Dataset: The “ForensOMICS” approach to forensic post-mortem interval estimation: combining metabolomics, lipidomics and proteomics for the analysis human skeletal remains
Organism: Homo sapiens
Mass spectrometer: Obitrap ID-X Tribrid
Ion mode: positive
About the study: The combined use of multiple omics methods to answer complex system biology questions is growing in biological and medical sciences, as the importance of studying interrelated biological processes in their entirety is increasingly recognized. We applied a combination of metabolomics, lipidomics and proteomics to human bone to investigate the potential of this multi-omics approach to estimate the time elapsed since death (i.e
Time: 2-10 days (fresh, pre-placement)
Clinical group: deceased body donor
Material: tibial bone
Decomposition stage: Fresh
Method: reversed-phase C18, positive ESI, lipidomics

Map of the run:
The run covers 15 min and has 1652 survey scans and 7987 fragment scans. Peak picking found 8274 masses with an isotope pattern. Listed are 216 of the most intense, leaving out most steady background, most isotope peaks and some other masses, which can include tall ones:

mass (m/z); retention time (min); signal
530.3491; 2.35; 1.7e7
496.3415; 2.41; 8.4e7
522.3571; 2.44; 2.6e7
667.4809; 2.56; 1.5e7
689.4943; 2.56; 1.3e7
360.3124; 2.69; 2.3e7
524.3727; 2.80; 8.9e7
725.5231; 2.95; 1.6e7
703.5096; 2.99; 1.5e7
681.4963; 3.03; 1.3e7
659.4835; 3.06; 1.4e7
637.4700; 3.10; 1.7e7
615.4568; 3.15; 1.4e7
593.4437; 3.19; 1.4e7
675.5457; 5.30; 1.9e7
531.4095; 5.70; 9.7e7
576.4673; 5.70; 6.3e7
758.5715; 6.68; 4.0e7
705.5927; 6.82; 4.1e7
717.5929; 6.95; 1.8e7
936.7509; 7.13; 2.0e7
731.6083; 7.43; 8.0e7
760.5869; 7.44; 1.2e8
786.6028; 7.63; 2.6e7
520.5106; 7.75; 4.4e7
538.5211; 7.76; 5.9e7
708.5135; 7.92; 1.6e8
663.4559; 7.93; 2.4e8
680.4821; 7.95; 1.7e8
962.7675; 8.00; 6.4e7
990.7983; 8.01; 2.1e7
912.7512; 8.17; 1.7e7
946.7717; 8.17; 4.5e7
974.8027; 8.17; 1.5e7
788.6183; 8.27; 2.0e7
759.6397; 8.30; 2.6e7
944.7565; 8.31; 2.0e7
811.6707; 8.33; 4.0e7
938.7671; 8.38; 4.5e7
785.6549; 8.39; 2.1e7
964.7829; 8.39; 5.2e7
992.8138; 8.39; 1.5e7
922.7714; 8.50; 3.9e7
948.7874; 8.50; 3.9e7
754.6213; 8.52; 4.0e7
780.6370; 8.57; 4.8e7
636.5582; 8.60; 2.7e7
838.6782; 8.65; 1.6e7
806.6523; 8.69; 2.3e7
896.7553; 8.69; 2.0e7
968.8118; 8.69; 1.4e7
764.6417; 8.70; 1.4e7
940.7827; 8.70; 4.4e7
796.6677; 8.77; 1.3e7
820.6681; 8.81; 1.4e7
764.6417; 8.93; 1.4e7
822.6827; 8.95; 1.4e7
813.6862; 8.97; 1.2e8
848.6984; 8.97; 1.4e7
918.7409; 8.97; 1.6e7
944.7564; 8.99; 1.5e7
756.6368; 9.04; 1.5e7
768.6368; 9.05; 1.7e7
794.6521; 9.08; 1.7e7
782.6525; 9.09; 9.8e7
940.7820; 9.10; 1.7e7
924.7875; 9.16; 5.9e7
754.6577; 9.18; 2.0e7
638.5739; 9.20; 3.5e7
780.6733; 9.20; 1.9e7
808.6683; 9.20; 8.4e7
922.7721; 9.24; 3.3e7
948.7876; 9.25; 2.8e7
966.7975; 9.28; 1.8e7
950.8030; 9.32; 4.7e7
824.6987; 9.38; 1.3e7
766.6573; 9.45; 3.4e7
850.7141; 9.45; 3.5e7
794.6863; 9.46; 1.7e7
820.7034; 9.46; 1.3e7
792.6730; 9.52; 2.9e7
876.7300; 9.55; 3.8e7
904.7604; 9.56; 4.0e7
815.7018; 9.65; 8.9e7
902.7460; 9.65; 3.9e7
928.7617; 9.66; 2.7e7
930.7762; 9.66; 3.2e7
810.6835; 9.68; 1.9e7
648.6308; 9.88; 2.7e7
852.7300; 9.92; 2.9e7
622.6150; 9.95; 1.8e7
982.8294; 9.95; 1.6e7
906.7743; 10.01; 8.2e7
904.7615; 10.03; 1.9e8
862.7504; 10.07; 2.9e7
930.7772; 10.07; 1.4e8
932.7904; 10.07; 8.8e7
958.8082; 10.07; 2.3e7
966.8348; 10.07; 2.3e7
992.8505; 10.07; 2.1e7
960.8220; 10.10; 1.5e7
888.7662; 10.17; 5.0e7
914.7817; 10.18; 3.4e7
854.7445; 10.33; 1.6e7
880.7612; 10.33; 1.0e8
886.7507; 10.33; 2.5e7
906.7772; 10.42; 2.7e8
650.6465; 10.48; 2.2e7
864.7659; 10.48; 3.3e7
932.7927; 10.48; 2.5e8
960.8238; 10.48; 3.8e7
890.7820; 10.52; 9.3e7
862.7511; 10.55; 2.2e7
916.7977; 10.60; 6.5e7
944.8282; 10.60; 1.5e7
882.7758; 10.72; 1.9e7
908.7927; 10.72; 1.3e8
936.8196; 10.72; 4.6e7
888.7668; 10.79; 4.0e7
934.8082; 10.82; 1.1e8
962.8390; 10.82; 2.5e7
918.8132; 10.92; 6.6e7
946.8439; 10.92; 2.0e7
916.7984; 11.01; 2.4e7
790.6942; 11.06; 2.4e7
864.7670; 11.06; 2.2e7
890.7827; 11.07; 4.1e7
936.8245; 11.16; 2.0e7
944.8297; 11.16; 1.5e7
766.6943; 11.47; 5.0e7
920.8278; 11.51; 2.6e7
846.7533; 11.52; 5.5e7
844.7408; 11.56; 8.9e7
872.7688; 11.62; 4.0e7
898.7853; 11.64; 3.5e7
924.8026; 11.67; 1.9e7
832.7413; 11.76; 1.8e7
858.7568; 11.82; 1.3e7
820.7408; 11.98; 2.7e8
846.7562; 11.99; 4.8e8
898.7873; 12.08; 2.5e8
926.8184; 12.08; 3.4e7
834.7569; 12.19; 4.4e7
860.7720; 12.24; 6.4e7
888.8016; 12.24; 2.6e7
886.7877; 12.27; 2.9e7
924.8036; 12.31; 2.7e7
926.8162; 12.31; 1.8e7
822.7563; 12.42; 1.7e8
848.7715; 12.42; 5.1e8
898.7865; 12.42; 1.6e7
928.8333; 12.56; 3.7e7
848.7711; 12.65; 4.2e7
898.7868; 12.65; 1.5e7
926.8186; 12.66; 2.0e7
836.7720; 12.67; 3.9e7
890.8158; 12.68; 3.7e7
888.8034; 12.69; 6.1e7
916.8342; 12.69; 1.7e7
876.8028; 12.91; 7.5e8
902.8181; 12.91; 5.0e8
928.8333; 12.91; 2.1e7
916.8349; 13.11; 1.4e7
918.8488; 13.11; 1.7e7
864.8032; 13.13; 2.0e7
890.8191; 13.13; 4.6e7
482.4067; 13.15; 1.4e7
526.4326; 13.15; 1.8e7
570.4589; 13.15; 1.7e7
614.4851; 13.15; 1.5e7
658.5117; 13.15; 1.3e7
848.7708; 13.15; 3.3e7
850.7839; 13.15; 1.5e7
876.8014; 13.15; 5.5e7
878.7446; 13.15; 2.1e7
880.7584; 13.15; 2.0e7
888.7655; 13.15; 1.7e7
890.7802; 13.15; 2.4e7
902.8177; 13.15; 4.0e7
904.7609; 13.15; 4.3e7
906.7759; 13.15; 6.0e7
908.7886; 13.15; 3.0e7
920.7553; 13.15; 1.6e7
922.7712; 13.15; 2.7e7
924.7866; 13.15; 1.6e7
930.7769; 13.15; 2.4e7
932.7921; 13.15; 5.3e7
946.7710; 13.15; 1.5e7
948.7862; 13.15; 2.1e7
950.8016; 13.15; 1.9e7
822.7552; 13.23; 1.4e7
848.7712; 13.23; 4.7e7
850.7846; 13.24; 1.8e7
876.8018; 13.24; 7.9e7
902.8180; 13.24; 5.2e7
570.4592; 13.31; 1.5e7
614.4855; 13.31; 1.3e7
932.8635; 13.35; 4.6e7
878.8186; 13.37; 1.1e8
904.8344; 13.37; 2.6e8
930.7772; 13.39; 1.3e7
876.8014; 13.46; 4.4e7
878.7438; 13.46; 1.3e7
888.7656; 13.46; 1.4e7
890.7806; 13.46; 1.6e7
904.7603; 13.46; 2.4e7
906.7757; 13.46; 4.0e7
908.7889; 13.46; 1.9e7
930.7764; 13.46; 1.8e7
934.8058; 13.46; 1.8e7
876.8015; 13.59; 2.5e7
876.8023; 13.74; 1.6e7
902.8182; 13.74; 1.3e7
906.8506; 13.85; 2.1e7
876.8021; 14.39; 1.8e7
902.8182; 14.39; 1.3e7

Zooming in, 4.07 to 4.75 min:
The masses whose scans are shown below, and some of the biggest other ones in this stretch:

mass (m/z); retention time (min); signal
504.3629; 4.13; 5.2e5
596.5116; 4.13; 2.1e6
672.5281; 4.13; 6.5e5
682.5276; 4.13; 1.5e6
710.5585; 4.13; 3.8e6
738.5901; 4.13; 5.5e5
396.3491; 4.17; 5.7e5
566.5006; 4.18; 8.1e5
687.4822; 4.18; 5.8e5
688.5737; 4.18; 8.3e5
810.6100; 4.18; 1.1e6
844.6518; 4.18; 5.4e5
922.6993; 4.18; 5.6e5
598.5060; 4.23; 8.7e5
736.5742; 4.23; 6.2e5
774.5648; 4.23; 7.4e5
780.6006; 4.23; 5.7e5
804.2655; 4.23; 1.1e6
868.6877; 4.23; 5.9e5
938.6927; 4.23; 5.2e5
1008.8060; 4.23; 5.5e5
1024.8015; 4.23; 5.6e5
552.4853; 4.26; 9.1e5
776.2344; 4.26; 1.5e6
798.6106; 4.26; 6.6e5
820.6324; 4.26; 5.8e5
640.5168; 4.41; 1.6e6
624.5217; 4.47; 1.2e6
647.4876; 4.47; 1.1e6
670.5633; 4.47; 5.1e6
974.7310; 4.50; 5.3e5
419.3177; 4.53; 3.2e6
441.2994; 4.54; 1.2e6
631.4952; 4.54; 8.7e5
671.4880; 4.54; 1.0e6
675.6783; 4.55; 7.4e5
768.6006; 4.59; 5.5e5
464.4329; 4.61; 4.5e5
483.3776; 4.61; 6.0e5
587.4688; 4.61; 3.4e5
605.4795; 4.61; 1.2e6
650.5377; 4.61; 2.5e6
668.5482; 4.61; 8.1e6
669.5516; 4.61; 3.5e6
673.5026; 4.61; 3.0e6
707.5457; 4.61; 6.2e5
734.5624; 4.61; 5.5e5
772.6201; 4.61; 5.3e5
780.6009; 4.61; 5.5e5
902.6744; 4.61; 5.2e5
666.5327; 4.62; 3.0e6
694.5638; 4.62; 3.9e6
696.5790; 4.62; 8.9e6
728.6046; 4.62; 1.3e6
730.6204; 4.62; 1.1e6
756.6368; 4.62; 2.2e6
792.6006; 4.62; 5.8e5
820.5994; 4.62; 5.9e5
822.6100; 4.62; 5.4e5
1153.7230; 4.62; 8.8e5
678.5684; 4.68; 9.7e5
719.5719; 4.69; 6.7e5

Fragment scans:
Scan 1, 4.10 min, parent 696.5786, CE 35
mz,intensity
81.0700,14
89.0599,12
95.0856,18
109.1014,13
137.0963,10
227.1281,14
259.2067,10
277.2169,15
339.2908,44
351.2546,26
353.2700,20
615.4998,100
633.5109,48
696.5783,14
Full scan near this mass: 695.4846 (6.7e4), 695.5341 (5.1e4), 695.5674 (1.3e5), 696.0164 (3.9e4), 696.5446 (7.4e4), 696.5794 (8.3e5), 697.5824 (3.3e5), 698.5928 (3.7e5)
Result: Tentative composition C41H78NO7+. (p = 0.90).
Peaks: 696.5783 = C41H78NO7+ precursor | 633.5109 = C39H69O6+ | 615.4998 = C39H67O5+ | 353.2700 = C21H37O4+ | 351.2546 = C21H35O4+ | 339.2908 = C21H39O3+ | 277.2169 = C18H29O2+ | 259.2067 = C18H27O+ | 227.1281 = C12H19O4+ | 137.0963 = C9H13O+ | 109.1014 = C8H13+ | 95.0856 = C7H11+ | 81.0700 = C6H9+

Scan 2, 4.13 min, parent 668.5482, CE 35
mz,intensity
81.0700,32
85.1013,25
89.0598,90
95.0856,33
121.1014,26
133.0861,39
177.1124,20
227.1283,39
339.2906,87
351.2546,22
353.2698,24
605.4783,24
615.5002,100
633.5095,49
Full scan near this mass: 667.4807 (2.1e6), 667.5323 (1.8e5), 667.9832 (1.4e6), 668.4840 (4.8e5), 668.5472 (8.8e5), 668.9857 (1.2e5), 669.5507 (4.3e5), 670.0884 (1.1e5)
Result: Likely formula C39H70O7 ([M+NH4]+, ion C39H74NO7+). (p = 0.83) The spectrum may be mixed.
Peaks: 633.5095 = C39H69O6+ (loss of H2O + NH3) | 615.5002 = C39H67O5+ (loss of 2 H2O + NH3) | 605.4783 = C37H65O6+ | 353.2698 = C21H37O4+ | 351.2546 = C21H35O4+ | 339.2906 = C21H39O3+ | 227.1283 = C12H19O4+ | 95.0856 = C7H11+ | 85.1013 = C6H13+ | 81.0700 = C6H9+

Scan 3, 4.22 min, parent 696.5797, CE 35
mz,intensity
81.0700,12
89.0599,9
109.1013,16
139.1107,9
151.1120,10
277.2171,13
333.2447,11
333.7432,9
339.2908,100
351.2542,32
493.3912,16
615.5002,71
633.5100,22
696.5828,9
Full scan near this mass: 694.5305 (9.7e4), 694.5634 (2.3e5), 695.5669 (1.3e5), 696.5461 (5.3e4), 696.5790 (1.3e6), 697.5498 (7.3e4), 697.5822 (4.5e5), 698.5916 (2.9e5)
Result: Likely formula C41H74O7 ([M+NH4]+, ion C41H78NO7+). (p = 0.80).
Peaks: 696.5828 = C41H78NO7+ precursor | 633.5100 = C39H69O6+ | 615.5002 = C39H67O5+ | 493.3912 = C30H53O5+ | 351.2542 = C21H35O4+ | 339.2908 = C21H39O3+ | 333.2447 = C24H31N+• | 277.2171 = C18H29O2+ | 151.1120 = C10H15O+ | 109.1013 = C8H13+ | 81.0700 = C6H9+

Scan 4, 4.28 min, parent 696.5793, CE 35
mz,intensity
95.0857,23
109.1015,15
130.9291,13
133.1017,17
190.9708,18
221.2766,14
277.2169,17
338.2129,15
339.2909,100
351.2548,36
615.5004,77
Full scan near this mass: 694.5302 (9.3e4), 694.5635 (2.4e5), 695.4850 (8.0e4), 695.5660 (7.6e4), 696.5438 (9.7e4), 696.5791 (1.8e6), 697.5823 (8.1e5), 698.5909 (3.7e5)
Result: Tentative composition C41H78NO7+. (p = 0.80).
Peaks: 615.5004 = C39H67O5+ | 351.2548 = C21H35O4+ | 339.2909 = C21H39O3+ | 338.2129 = C22H28NO2+ | 277.2169 = C18H29O2+ | 133.1017 = C10H13+ | 109.1015 = C8H13+ | 95.0857 = C7H11+

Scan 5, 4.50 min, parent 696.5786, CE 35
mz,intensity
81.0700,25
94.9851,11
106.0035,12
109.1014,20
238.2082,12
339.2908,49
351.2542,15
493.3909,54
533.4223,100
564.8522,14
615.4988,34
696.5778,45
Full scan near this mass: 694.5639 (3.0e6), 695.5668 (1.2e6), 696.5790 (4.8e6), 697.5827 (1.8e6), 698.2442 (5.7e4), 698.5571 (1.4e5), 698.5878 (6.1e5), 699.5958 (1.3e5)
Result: Tentative composition C41H78NO7+. A better scan would help confirm this. (p = 0.72).
Peaks: 696.5778 = C41H78NO7+ precursor | 615.4988 = C39H67O5+ | 493.3909 = C30H53O5+ | 351.2542 = C21H35O4+ | 339.2908 = C21H39O3+ | 109.1014 = C8H13+ | 81.0700 = C6H9+

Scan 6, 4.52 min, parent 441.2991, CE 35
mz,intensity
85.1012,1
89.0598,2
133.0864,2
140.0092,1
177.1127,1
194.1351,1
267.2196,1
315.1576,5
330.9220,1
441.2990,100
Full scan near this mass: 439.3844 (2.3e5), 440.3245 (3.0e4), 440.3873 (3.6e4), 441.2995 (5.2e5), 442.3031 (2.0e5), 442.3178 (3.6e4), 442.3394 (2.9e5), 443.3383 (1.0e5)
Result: Likely formula C26H42O4 ([M+Na]+, ion C26H42NaO4+). (p = 0.70).
Peaks: 441.2990 = C26H42NaO4+ precursor | 315.1576 = C17H24NaO4+ (loss of C9H18) | 85.1012 = C6H13+

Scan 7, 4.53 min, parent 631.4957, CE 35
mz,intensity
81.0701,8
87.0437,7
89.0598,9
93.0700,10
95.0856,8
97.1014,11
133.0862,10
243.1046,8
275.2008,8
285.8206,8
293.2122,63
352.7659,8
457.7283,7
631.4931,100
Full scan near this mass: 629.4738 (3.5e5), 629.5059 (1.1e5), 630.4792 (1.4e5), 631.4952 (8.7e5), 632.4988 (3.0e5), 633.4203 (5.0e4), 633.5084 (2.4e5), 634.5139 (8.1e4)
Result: Fragments with one fitting formula: 133.0862 C6H13O3+, 97.1014 C7H13+, 95.0856 C7H11+, 93.0700 C7H9+, 89.0598 C4H9O2+, 87.0437 C4H7O2+, 81.0701 C6H9+. Possible markers: 133.0862 (polyethylene glycol unit).

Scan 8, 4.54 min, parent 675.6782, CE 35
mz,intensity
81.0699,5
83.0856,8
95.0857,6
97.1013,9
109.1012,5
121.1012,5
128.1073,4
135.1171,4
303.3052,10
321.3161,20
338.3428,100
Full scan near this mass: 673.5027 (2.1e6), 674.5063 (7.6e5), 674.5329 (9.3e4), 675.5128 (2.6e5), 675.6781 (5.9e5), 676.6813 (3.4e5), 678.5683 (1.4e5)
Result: Composition C44H87N2O2+; not identified further. (p = 0.98).
Peaks: 338.3428 = C22H44NO+ | 321.3161 = C22H41O+ | 303.3052 = C22H39+ | 128.1073 = C7H14NO+ | 109.1012 = C8H13+ | 97.1013 = C7H13+ | 95.0857 = C7H11+ | 83.0856 = C6H11+ | 81.0699 = C6H9+

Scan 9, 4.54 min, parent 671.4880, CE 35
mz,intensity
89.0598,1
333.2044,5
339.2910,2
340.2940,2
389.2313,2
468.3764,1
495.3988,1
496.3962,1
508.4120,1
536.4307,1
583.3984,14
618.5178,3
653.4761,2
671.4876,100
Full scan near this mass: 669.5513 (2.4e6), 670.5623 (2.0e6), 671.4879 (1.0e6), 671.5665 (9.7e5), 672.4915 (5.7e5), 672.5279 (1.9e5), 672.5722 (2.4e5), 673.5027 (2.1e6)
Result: Tentative composition C39H68NaO7+.
Peaks: 671.4876 = C39H68NaO7+ precursor | 653.4761 = C39H66NaO6+ (loss of H2O) | 583.3984 = C34H56NaO6+ (loss of C5H12O) | 339.2910 = C21H39O3+ | 333.2044 = C18H30NaO4+

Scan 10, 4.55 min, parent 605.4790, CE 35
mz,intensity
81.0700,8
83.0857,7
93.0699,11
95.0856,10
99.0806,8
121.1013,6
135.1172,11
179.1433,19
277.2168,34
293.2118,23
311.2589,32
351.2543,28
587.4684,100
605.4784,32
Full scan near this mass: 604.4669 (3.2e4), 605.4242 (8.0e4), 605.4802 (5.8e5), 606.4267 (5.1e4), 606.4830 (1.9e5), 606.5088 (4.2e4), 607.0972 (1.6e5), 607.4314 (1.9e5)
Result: Composition C37H65O6+; not identified further. (p = 0.97). Class: Glycerolipids.
Peaks: 605.4784 = C37H65O6+ precursor | 587.4684 = C37H63O5+ (loss of H2O) | 351.2543 = C21H35O4+ | 311.2589 = C19H35O3+ | 293.2118 = C18H29O3+ | 277.2168 = C18H29O2+ | 179.1433 = C12H19O+ | 99.0806 = C6H11O+ | 95.0856 = C7H11+ | 93.0699 = C7H9+ | 83.0857 = C6H11+ | 81.0700 = C6H9+

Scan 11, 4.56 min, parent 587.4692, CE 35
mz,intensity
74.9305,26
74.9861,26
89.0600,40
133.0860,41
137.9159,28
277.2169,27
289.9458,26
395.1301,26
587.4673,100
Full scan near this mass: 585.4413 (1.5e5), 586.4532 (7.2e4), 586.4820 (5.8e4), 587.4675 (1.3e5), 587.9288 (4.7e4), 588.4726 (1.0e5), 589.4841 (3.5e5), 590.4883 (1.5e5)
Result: Comes out with scan 10, which has this ion among its fragments, so it may be a piece broken off in the ion source. From this scan alone: Tentative composition C37H63O5+.

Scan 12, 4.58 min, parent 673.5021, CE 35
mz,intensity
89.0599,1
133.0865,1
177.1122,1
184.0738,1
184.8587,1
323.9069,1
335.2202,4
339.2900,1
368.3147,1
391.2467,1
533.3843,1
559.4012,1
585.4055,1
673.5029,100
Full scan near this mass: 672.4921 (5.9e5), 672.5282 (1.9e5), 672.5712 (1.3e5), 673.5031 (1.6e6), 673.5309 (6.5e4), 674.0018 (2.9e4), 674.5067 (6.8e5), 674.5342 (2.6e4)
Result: This mass peaks at the same time as that of scan 2, and the two masses fit one molecule, C39H70O7, as [M+NH4]+ there and [M+Na]+ here. That would make the ion C39H70NaO7+.
Peaks: 673.5029 = C39H70NaO7+ precursor | 533.3843 = C32H53O6+ | 339.2900 = C21H39O3+ | 335.2202 = C18H32NaO4+

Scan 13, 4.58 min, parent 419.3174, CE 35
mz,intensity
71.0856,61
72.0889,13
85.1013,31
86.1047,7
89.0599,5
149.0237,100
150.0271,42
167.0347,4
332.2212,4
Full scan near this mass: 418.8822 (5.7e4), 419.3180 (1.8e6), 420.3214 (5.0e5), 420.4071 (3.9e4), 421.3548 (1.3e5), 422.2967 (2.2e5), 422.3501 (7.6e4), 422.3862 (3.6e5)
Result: Elutes with scan 6, and the two masses fit one molecule, C26H42O4, as [M+Na]+ there and [M+H]+ here. So this ion is probably C26H43O4+.
Peaks: 167.0347 = C8H7O4+ | 149.0237 = C8H5O3+ | 85.1013 = C6H13+ | 71.0856 = C5H11+

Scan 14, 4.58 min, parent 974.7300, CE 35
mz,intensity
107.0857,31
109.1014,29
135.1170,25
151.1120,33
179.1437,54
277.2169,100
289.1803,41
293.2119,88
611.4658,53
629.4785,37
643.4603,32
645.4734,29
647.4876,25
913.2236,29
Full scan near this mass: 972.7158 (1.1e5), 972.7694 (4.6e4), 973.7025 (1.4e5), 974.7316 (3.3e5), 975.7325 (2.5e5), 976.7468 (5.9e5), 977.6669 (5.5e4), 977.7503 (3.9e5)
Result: Fragments with one fitting formula: 151.1120 C10H15O+, 109.1014 C8H13+, 107.0857 C8H11+.

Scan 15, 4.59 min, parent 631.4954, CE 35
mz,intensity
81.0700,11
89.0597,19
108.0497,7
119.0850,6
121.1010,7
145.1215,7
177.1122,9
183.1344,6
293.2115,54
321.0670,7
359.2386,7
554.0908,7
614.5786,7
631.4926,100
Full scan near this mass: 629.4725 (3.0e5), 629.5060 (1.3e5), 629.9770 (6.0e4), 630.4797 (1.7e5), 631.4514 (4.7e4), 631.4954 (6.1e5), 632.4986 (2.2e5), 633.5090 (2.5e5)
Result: Fragments with one fitting formula: 119.0850 C9H11+, 89.0597 C4H9O2+, 81.0700 C6H9+. Possible markers: 89.0597 (polyethylene glycol unit).

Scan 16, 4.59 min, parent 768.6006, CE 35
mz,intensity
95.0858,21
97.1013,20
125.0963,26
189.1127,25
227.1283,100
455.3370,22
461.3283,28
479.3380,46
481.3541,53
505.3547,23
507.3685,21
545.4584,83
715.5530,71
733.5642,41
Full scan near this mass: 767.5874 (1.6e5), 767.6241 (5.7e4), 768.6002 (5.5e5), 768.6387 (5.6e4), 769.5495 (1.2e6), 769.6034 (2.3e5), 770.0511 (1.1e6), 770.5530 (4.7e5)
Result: Losses from the precursor: H2O + NH3 to 733.5642. Fragments with one fitting formula: 125.0963 C8H13O+, 97.1013 C7H13+, 95.0858 C7H11+.

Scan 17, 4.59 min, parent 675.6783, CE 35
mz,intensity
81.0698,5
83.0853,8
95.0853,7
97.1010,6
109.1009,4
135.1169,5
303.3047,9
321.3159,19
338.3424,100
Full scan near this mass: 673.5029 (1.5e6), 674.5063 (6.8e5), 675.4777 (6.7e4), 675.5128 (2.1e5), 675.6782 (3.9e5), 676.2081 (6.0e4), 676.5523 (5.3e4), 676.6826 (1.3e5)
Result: Composition C44H87N2O2+; not identified further. (p = 0.98).
Peaks: 338.3424 = C22H44NO+ | 321.3159 = C22H41O+ | 303.3047 = C22H39+ | 109.1009 = C8H13+ | 97.1010 = C7H13+ | 95.0853 = C7H11+ | 83.0853 = C6H11+ | 81.0698 = C6H9+

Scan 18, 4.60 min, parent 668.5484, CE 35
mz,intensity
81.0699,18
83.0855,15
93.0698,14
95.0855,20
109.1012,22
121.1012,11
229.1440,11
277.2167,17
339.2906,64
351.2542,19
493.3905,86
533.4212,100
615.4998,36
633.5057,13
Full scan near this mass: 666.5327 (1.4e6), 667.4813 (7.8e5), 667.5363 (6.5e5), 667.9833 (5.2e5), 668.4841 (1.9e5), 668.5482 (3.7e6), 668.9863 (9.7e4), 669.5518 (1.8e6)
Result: Tentative composition C39H74NO7+. A better scan would help confirm this. (p = 0.75).
Peaks: 615.4998 = C39H67O5+ (loss of 2 H2O + NH3) | 493.3905 = C30H53O5+ (loss of C9H21NO2) | 351.2542 = C21H35O4+ | 339.2906 = C21H39O3+ | 277.2167 = C18H29O2+ | 229.1440 = C12H21O4+ | 109.1012 = C8H13+ | 95.0855 = C7H11+ | 93.0698 = C7H9+ | 83.0855 = C6H11+ | 81.0699 = C6H9+

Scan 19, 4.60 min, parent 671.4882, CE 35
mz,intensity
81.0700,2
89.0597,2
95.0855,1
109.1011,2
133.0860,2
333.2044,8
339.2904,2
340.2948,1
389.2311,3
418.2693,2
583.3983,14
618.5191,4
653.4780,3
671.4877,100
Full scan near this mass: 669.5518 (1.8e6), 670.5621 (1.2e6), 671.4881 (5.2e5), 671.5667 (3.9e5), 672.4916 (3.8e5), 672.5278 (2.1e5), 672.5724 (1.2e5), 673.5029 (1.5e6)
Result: Tentative composition C39H68NaO7+.
Peaks: 671.4877 = C39H68NaO7+ precursor | 653.4780 = C39H66NaO6+ (loss of H2O) | 583.3983 = C34H56NaO6+ (loss of C5H12O) | 418.2693 = C23H39NaO5+• | 339.2904 = C21H39O3+ | 333.2044 = C18H30NaO4+ | 109.1011 = C8H13+ | 95.0855 = C7H11+ | 81.0700 = C6H9+

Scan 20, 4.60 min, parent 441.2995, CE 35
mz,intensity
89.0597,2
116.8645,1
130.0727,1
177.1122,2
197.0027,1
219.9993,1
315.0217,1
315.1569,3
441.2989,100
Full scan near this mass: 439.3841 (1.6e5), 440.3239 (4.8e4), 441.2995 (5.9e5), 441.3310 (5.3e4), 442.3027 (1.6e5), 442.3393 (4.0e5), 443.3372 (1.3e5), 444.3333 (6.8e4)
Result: Tentative composition C26H42NaO4+. A better scan would help confirm this. (p = 0.80).
Peaks: 441.2989 = C26H42NaO4+ precursor | 315.1569 = C17H24NaO4+ (loss of C9H18)

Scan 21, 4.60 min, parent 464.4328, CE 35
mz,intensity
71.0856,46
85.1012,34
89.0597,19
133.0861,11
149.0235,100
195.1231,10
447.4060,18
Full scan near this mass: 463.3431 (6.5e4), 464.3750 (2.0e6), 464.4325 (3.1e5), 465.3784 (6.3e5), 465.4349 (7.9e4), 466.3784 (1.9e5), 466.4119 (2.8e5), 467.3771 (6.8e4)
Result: Composition C26H58NO5+; not identified further. A better scan would help confirm this. (p = 0.97) The spectrum may be mixed.
Peaks: 447.4060 = C26H55O5+ (loss of NH3) | 195.1231 = C8H19O5+ | 85.1012 = C6H13+ | 71.0856 = C5H11+

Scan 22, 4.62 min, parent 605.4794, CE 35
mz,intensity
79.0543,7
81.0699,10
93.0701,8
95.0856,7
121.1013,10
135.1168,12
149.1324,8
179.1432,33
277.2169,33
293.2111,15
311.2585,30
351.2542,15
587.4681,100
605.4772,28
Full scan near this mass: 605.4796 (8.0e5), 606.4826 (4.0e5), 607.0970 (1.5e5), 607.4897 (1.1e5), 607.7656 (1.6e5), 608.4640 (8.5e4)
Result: Composition C37H65O6+; not identified further. (p = 0.97).
Peaks: 605.4772 = C37H65O6+ precursor | 587.4681 = C37H63O5+ (loss of H2O) | 351.2542 = C21H35O4+ | 311.2585 = C19H35O3+ | 293.2111 = C18H29O3+ | 277.2169 = C18H29O2+ | 179.1432 = C12H19O+ | 149.1324 = C11H17+ | 95.0856 = C7H11+ | 93.0701 = C7H9+ | 81.0699 = C6H9+ | 79.0543 = C6H7+

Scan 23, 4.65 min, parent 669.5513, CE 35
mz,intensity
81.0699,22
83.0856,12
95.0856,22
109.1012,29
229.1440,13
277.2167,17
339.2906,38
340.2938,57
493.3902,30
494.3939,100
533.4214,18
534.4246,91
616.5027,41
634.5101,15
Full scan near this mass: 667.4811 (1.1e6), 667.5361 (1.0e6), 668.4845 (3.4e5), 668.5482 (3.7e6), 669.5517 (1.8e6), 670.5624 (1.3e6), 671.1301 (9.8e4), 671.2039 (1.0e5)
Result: Tentative composition C39H74NO7+. What was isolated is the M+1 isotope of that ion.

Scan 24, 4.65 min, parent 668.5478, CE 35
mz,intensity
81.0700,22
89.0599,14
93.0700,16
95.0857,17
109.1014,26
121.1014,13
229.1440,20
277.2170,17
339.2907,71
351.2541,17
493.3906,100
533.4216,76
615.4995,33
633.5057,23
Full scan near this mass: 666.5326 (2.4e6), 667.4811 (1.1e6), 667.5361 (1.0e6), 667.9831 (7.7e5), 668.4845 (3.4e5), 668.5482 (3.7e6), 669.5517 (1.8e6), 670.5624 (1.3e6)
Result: Tentative composition C39H74NO7+.
Peaks: 615.4995 = C39H67O5+ (loss of 2 H2O + NH3) | 493.3906 = C30H53O5+ (loss of C9H21NO2) | 351.2541 = C21H35O4+ | 339.2907 = C21H39O3+ | 277.2170 = C18H29O2+ | 229.1440 = C12H21O4+ | 109.1014 = C8H13+ | 95.0857 = C7H11+ | 93.0700 = C7H9+ | 81.0700 = C6H9+

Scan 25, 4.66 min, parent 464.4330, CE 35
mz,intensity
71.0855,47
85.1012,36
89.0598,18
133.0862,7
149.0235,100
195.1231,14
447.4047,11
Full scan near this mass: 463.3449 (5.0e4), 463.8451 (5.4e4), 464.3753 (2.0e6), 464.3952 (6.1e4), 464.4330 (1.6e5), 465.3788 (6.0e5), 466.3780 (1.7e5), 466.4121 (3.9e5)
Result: Composition C26H58NO5+; not identified further. A better scan would help confirm this. (p = 0.97) The spectrum may be mixed.
Peaks: 447.4047 = C26H55O5+ (loss of NH3) | 195.1231 = C8H19O5+ | 85.1012 = C6H13+ | 71.0855 = C5H11+

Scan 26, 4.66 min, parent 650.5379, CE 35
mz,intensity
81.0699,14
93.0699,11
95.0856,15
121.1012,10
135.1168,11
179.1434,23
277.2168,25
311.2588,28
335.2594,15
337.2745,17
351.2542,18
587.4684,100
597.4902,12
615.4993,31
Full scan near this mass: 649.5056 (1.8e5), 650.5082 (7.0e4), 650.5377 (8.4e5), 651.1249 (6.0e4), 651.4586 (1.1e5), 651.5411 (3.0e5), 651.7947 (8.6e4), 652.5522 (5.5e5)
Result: Likely formula C39H68O6 ([M+NH4]+, ion C39H72NO6+). (p = 0.75).
Peaks: 615.4993 = C39H67O5+ (loss of H2O + NH3) | 597.4902 = C39H65O4+ (loss of 2 H2O + NH3) | 587.4684 = C37H63O5+ | 351.2542 = C21H35O4+ | 337.2745 = C21H37O3+ | 335.2594 = C21H35O3+ | 311.2588 = C19H35O3+ | 277.2168 = C18H29O2+ | 179.1434 = C12H19O+ | 95.0856 = C7H11+ | 93.0699 = C7H9+ | 81.0699 = C6H9+

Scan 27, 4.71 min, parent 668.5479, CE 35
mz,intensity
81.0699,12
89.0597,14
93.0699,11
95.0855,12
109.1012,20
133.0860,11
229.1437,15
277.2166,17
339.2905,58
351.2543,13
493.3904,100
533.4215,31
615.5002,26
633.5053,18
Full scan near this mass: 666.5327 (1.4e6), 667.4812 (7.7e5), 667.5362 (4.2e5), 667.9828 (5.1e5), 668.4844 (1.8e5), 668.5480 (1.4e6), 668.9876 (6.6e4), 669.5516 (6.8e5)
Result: Tentative composition C39H74NO7+.
Peaks: 615.5002 = C39H67O5+ (loss of 2 H2O + NH3) | 493.3904 = C30H53O5+ (loss of C9H21NO2) | 351.2543 = C21H35O4+ | 339.2905 = C21H39O3+ | 277.2166 = C18H29O2+ | 229.1437 = C12H21O4+ | 109.1012 = C8H13+ | 95.0855 = C7H11+ | 93.0699 = C7H9+ | 81.0699 = C6H9+

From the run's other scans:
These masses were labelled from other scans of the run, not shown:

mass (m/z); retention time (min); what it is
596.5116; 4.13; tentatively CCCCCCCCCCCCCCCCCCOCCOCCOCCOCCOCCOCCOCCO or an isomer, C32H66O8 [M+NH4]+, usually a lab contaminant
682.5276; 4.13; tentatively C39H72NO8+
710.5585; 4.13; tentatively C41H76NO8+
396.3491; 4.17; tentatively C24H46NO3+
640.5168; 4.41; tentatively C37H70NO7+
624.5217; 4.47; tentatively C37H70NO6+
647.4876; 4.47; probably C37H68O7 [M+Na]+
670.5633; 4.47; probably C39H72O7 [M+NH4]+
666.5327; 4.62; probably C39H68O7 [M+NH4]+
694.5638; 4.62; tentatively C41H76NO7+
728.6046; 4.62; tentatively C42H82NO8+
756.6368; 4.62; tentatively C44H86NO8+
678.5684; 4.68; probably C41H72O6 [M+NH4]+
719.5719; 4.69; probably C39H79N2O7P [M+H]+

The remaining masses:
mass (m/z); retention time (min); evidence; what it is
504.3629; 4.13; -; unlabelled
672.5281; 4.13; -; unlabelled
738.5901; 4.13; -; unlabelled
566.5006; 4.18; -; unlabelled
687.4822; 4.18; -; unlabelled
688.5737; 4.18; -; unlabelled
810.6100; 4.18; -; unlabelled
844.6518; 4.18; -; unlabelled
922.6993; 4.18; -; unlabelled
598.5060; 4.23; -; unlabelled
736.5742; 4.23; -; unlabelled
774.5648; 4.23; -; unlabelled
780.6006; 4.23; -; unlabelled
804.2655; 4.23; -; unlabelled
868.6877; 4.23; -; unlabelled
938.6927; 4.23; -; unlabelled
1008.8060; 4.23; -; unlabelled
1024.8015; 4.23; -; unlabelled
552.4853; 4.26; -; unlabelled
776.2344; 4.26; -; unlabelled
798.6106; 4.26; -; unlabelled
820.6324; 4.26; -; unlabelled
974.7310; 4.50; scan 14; unlabelled
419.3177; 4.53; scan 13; probably C26H42O4 [M+H]+
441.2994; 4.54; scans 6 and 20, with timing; probably [M+Na]+ of the molecule that gives 419.3177 (C26H42O4)
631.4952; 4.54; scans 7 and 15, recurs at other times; unlabelled (perhaps background, or a peak's tail)
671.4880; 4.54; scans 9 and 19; tentatively C39H68NaO7+
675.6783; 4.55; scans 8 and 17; C44H87N2O2+
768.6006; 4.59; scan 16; unlabelled
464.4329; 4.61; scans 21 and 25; probably C26H58NO5+ (the spectrum may be mixed)
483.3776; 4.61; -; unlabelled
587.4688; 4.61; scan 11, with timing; C37H63O5+, probably an in-source fragment of the molecule that gives 605.4795 (C37H65O6+)
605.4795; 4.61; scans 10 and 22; C37H65O6+
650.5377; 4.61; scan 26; probably C39H68O6 [M+NH4]+
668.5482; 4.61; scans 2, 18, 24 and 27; probably C39H70O7 [M+NH4]+ (the spectrum may be mixed)
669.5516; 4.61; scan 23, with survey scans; probably an isotope peak of 668.5482
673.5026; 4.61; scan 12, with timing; probably [M+Na]+ of the molecule that gives 668.5482 (C39H70O7)
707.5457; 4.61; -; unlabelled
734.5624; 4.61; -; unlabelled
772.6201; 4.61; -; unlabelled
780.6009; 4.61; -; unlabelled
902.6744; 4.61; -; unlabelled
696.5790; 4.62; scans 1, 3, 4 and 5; probably C41H74O7 [M+NH4]+
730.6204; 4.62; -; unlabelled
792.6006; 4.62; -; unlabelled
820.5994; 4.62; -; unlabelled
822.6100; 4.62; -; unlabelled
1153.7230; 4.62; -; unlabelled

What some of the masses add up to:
- At 4.53 min, 2 masses probably come from one molecule, C26H42O4: 419.3177 [M+H]+ and 441.2994 [M+Na]+.
- At 4.61 min, 2 masses probably come from one molecule, C39H70O7: 668.5482 [M+NH4]+ and 673.5026 [M+Na]+.